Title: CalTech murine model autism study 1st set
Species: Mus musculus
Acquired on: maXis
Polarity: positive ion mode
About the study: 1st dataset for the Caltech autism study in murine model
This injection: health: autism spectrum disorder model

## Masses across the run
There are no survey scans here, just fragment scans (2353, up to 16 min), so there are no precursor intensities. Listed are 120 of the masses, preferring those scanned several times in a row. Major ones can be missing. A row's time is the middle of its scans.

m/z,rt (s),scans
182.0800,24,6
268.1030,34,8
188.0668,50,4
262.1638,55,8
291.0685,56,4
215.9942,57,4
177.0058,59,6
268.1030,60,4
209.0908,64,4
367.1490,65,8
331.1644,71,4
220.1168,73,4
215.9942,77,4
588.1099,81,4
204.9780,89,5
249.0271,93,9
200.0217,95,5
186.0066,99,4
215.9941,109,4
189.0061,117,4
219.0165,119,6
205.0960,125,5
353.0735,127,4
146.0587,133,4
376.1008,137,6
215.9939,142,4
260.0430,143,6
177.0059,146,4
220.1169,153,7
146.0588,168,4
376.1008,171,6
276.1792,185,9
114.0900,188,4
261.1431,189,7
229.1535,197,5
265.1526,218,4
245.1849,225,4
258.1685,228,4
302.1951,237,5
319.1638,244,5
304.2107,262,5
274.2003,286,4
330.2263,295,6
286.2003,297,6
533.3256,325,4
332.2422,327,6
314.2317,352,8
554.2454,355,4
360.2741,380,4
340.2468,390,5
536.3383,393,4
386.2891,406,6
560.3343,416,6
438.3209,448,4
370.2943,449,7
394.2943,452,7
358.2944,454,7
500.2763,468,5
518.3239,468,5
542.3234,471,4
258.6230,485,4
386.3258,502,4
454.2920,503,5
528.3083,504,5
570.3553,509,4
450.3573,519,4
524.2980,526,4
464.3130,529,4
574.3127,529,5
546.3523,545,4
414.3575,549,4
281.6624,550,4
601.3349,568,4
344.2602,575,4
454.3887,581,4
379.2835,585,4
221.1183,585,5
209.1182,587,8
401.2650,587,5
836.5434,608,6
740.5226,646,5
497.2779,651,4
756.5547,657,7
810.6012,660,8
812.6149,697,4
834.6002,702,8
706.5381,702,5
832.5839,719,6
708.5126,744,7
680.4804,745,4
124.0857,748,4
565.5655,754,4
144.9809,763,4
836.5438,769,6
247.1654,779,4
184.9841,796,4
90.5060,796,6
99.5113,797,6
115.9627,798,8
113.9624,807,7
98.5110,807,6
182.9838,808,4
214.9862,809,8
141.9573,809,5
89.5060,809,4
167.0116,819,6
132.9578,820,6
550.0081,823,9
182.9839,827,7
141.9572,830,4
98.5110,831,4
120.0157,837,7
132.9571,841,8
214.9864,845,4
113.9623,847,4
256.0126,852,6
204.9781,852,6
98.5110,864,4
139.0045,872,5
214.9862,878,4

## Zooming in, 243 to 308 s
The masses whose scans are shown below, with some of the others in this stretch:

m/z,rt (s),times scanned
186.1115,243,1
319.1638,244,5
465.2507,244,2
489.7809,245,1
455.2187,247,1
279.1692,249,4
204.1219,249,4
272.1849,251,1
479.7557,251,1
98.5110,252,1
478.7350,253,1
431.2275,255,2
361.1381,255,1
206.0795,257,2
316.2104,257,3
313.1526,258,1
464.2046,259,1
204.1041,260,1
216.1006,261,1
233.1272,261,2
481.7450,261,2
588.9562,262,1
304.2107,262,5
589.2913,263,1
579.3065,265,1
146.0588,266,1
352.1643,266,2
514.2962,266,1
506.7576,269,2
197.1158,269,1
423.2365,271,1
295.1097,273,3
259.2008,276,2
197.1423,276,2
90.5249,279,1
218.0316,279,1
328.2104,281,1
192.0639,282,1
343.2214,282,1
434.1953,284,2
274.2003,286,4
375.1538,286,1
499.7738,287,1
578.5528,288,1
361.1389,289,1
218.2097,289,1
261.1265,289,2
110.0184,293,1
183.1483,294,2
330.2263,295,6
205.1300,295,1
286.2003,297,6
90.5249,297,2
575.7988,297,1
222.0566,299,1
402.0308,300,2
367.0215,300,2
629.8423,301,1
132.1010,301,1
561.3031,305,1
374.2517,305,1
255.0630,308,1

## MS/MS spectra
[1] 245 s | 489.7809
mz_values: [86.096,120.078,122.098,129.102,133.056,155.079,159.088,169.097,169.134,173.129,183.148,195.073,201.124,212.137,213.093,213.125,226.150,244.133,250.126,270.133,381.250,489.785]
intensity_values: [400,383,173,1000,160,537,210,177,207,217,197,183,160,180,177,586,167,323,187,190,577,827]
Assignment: Fragments with one fitting formula: 86.096 C5H12N+. Often a marker: 86.096 (leucine or isoleucine immonium); isomers are possible.

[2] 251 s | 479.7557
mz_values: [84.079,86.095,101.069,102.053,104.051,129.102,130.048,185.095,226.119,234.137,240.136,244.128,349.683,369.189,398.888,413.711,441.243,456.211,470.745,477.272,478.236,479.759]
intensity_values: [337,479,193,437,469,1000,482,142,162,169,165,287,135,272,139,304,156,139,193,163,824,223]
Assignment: Fragments with one fitting formula: 130.048 C5H8NO3+, 129.102 C6H13N2O+, 86.095 C5H12N+. Often a marker: 86.095 (leucine or isoleucine immonium); isomers are possible.

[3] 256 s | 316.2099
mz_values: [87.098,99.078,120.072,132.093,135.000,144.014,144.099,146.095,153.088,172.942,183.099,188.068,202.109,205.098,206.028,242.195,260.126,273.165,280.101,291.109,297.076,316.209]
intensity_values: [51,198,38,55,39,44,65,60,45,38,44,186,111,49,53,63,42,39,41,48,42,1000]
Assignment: Ion formula probably C16H30NO5+. This scan alone may not settle the call.

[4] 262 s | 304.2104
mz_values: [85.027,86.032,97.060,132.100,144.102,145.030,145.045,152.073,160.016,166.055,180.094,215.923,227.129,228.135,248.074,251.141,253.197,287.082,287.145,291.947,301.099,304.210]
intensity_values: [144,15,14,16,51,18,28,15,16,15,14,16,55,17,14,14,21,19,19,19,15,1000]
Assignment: Lipid: CAR 8:0;O (C15H29NO5, [M+H]+). Only the carbons, unsaturation and extra oxygens of the chain are known.
Annotated peaks:
  132.100 C6H14NO2+ (C9H16O3 lost)
  144.102 C7H14NO2+ (C8H16O3 lost)
  304.210 C15H30NO5+ precursor

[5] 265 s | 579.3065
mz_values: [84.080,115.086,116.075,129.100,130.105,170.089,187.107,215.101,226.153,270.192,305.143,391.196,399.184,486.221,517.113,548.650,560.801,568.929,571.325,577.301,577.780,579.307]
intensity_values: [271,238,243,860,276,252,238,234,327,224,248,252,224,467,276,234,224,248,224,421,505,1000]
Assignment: Fragments with one fitting formula: 115.086 C5H11N2O+, 84.080 C5H10N+. Often a marker: 84.080 (lysine or pipecolate immonium); isomers are possible.

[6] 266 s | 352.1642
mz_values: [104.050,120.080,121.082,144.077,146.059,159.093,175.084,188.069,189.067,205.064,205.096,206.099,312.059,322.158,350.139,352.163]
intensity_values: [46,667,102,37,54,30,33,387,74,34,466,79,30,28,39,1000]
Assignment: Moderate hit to H-phe-trp-oh, NC(Cc1ccccc1)C(=O)NC(Cc1c[nH]c2ccccc12)C(=O)O; C20H21N3O3 as [M+H]+. The formula is firmer than the structure. Belongs to Organic acids and derivatives / Carboxylic acids and derivatives.
Annotated peaks:
  120.080 C8H10N+
  146.059 C9H8NO+
  188.069 C11H10NO2+ (C9H12N2O lost)
  205.096 C11H13N2O2+ (C9H9NO lost)
  352.163 C20H22N3O3+ precursor

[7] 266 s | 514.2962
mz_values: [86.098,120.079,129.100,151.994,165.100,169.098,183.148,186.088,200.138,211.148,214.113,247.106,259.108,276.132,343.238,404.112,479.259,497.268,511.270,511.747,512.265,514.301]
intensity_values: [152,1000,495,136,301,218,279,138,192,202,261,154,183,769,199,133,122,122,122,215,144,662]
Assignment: Neutral losses: NH3 to 497.268, H2O + NH3 to 479.259. Fragments with one fitting formula: 120.079 C8H10N+. Often a marker: 120.079 (phenylalanine immonium); isomers are possible.

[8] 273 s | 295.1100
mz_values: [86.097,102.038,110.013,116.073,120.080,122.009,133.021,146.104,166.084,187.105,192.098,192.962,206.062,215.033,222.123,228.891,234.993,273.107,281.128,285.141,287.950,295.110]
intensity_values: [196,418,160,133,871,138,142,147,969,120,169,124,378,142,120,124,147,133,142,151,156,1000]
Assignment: Ion formula probably C14H19N2O3S+.

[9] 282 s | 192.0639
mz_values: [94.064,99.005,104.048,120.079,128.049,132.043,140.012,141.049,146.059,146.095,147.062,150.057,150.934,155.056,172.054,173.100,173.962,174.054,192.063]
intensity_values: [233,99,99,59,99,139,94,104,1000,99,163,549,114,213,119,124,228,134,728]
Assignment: Composition C10H10NO3+; not identified further. This scan alone may not settle the call.

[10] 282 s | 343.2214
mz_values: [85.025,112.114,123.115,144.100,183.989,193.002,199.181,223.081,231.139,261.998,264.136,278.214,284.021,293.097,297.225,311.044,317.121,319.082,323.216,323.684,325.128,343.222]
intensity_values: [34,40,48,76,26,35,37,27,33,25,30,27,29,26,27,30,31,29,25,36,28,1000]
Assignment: Ion formula probably C17H31N2O5+.

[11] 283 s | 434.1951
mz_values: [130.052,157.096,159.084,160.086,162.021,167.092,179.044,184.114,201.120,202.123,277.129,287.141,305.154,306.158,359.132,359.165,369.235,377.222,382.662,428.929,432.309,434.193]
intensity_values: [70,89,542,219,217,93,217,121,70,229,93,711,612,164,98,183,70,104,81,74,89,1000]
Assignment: C18H32N3O7S+; most likely C18H31N3O7S as [M+H]+. No structure assigned. Confidence 0.86. Likely class: Carboxylic acids and derivatives. This scan alone may not settle the call.
Candidates for C18H31N3O7S [M+H]+, with the chance of each:
  CCCCCC(=O)CCSCC(NC(=O)CCC(N)C(=O)O)C(=O)NCC(=O)O (in silico), p=0.15
  other, p=0.85
Annotated peaks:
  157.096 C7H13N2O2+
  162.021 C5H8NO3S+
  167.092 C9H13NO2+•
  179.044 C8H7N2O3+
  184.114 C10H18NS+
  277.129 C15H19NO4+•
  287.141 C13H23N2O3S+ (C5H9NO4 lost)
  305.154 C16H23N3OS+•
  359.165 C15H25N3O7+•
  434.193 C18H32N3O7S+ precursor

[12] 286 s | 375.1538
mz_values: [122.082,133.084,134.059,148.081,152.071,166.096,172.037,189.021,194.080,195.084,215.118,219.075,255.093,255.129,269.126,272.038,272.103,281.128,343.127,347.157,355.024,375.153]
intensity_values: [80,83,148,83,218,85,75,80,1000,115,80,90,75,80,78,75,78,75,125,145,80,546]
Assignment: Ion formula probably C19H23N2O6+. Confidence 0.57.
Annotated peaks:
  133.084 C6H13O3+
  134.059 C8H8NO+
  172.037 C10H6NO2+
  194.080 C10H12NO3+ (C9H11NO3 lost)
  219.075 C11H11N2O3+ (C8H12O3 lost)
  269.126 C16H17N2O2+ (C3H6O4 lost)
  281.128 C17H17N2O2+ (C2H6O4 lost)
  343.127 C18H19N2O5+ (CH4O lost)
  347.157 C18H23N2O5+ (CO lost)
  375.153 C19H23N2O6+ precursor

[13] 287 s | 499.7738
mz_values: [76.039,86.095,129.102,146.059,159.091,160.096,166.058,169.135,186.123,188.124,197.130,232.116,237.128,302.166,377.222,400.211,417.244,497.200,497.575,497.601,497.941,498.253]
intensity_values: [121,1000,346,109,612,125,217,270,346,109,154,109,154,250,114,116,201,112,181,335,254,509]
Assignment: Fragments with one fitting formula: 159.091 C10H11N2+, 129.102 C6H13N2O+, 86.095 C5H12N+, 76.039 C2H6NO2+. Often a marker: 159.091 (tryptophan immonium), 86.095 (leucine or isoleucine immonium); isomers are possible.

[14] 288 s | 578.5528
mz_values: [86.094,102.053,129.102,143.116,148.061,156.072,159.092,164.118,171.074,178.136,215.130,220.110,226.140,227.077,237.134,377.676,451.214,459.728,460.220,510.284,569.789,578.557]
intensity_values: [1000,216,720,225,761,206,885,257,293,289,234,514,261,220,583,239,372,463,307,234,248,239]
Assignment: Fragments with one fitting formula: 129.102 C6H13N2O+.

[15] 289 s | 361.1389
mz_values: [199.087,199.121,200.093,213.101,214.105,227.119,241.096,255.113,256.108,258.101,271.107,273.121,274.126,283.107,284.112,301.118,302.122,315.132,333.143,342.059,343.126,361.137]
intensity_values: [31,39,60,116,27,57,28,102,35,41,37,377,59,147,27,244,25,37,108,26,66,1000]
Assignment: C18H21N2O6+; most likely C18H20N2O6 as [M+H]+. No structure assigned. Confidence 0.94.
Candidates for C18H20N2O6 [M+H]+, with the chance of each:
  CC1=C(CCC(=O)O)C(=Cc2[nH]c(C=O)c(C)c2CCC(=O)O)NC1=O (in silico), p=0.09
  Cc1c(-c2[nH]c(C=O)c(CCC(=O)O)c2C)[nH]c(C=O)c1CCC(=O)O (in silico), p=0.03
  Cc1c(C=O)[nH]c(-c2[nH]c(C=O)c(C)c2CCC(=O)O)c1CCC(=O)O (in silico), p=0.03
  other, p=0.85
Annotated peaks:
  199.121 C13H15N2+ (C5H6O6 lost)
  200.093 C12H12N2O+•
  213.101 C13H13N2O+ (C5H8O5 lost)
  241.096 C14H13N2O2+ (C4H8O4 lost)
  271.107 C15H15N2O3+ (C3H6O3 lost)
  273.121 C15H17N2O3+ (C3H4O3 lost)
  283.107 C16H15N2O3+ (C2H6O3 lost)
  315.132 C17H19N2O4+ (CH2O2 lost)
  333.143 C17H21N2O5+ (CO lost)
  343.126 C18H19N2O5+ (H2O lost)
  361.137 C18H21N2O6+ precursor

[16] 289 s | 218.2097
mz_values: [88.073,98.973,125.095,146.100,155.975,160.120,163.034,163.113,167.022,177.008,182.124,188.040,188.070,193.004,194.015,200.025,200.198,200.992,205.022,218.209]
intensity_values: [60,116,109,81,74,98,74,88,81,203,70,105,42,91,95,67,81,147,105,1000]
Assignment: Ion formula probably C12H28NO2+. This scan alone may not settle the call.

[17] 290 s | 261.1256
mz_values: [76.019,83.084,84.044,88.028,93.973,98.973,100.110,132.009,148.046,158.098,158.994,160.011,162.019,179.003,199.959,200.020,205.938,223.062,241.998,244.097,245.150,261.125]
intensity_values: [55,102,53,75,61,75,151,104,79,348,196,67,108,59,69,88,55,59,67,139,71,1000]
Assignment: Ion formula probably C11H21N2O3S+. This scan alone may not settle the call.

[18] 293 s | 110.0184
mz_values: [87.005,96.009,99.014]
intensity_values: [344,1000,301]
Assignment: Likely inorganic or metal-containing ion. This scan alone may not settle the call. Confidence 0.80.

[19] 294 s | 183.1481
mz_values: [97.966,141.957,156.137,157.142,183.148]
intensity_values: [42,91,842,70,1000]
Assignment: C10H19N2O+; most likely C10H18N2O as [M+H]+. No structure assigned. This scan alone may not settle the call. Confidence 0.91.
Annotated peaks:
  156.137 C9H18NO+ (HCN lost)
  183.148 C10H19N2O+ precursor

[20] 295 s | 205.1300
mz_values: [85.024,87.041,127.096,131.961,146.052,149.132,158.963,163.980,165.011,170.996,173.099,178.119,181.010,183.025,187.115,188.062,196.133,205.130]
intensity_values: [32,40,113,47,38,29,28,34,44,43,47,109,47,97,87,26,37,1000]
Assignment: Appears at about the same time as scan 19, and together they fit one molecule, C10H18N2O, as [M+H]+ there and [M+Na]+ here. So this ion is probably C10H18N2NaO+.

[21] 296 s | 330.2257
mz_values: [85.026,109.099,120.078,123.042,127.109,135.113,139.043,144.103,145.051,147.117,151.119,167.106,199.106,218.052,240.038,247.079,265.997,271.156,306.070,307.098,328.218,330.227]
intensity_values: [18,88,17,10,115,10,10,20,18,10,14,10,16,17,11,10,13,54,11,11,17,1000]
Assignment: Composition C17H32NO5+; not identified further. This scan alone may not settle the call.

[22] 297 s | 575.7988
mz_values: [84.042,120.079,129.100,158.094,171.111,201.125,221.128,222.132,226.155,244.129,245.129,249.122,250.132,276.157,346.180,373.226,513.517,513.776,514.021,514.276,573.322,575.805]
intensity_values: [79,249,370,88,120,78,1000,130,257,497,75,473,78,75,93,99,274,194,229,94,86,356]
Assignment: Fragments with one fitting formula: 120.079 C8H10N+. Often a marker: 120.079 (phenylalanine immonium); isomers are possible.

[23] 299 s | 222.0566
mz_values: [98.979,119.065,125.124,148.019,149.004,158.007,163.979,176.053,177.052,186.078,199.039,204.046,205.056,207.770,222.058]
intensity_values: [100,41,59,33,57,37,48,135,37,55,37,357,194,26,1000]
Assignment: Neutral losses: H2O to 204.046, HCl to 186.078.

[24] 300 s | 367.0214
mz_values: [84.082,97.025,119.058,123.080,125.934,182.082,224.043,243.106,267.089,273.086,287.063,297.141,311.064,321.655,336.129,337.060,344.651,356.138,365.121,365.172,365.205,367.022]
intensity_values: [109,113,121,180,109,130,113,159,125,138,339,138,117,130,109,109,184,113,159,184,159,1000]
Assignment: Neutral losses: SO3 to 287.063. Fragments with one fitting formula: 123.080 C8H11O+.

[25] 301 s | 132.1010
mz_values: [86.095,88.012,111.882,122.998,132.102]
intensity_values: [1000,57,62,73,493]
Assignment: C6H14NO2+; most likely C6H13NO2 as [M+H]+. No structure assigned. Confidence 0.77. Likely class: Carboxylic acids and derivatives.
Candidates for C6H13NO2 [M+H]+, with the chance of each:
  Isoleucine, CCC(C)C(N)C(=O)O, p=0.27
  Leucine, CC(C)CC(N)C(=O)O, p=0.04
  other, p=0.69
Annotated peaks:
  86.095 C5H12N+ (CH2O2 lost)
  132.102 C6H14NO2+ precursor

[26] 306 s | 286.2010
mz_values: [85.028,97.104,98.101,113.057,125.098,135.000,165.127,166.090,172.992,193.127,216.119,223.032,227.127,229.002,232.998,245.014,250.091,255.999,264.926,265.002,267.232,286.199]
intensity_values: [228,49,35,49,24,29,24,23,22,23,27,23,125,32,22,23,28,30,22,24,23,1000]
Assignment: [M+H]+ of CAR 8:1, C15H27NO4 (rule-based lipid annotation). The chain is known only by its carbons and double bonds.
Annotated peaks:
  85.028 C4H5O2+
  165.127 C11H17O+ (C4H11NO3 lost)
  227.127 C12H19O4+ (C3H9N lost)
  286.199 C15H28NO4+ precursor

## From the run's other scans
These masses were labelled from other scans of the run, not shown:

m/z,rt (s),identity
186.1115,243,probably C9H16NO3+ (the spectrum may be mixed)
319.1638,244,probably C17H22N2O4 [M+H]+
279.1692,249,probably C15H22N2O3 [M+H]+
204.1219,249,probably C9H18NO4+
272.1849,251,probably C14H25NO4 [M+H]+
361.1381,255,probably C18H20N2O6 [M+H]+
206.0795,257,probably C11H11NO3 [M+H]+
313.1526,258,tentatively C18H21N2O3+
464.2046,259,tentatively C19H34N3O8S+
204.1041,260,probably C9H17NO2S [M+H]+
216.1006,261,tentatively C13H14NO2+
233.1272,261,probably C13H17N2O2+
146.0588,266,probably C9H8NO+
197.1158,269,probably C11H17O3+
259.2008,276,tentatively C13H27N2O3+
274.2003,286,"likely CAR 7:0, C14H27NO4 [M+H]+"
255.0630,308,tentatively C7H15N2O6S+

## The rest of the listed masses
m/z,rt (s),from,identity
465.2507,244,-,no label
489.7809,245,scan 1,no label
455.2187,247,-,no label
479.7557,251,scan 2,no label
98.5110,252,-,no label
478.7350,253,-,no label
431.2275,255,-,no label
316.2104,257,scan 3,tentatively C16H30NO5+
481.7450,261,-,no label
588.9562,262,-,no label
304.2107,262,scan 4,"CAR 8:0;O, C15H29NO5 [M+H]+"
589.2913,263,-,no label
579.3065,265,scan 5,no label
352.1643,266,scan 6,"tentatively H-phe-trp-oh or an isomer, C20H21N3O3 [M+H]+"
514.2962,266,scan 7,no label
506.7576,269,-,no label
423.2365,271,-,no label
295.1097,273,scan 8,tentatively C14H19N2O3S+
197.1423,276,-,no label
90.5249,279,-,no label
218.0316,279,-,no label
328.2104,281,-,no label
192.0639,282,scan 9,probably C10H10NO3+
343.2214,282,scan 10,tentatively C17H31N2O5+
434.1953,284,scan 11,probably C18H31N3O7S [M+H]+
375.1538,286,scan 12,tentatively C19H23N2O6+
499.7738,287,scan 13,no label
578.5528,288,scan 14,no label
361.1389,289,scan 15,probably C18H20N2O6 [M+H]+
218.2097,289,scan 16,tentatively C12H28NO2+
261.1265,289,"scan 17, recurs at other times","tentatively C11H21N2O3S+ (perhaps background, or a peak's tail)"
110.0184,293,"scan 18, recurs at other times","probably an inorganic or metal-containing ion (perhaps background, or a peak's tail)"
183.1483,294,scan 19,probably C10H18N2O [M+H]+
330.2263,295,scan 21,probably C17H32NO5+
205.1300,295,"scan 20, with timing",probably [M+Na]+ of the molecule that gives 183.1483 (C10H18N2O)
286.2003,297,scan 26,"CAR 8:1, C15H27NO4 [M+H]+"
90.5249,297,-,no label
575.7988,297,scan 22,no label
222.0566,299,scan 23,no label
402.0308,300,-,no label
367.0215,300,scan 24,no label
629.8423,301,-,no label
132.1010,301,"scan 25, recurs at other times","probably C6H13NO2 [M+H]+ (perhaps background, or a peak's tail)"
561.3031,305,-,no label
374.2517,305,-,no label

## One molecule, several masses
- At 294 s, 2 masses probably come from one molecule, C10H18N2O: 183.1483 [M+H]+ and 205.1300 [M+Na]+.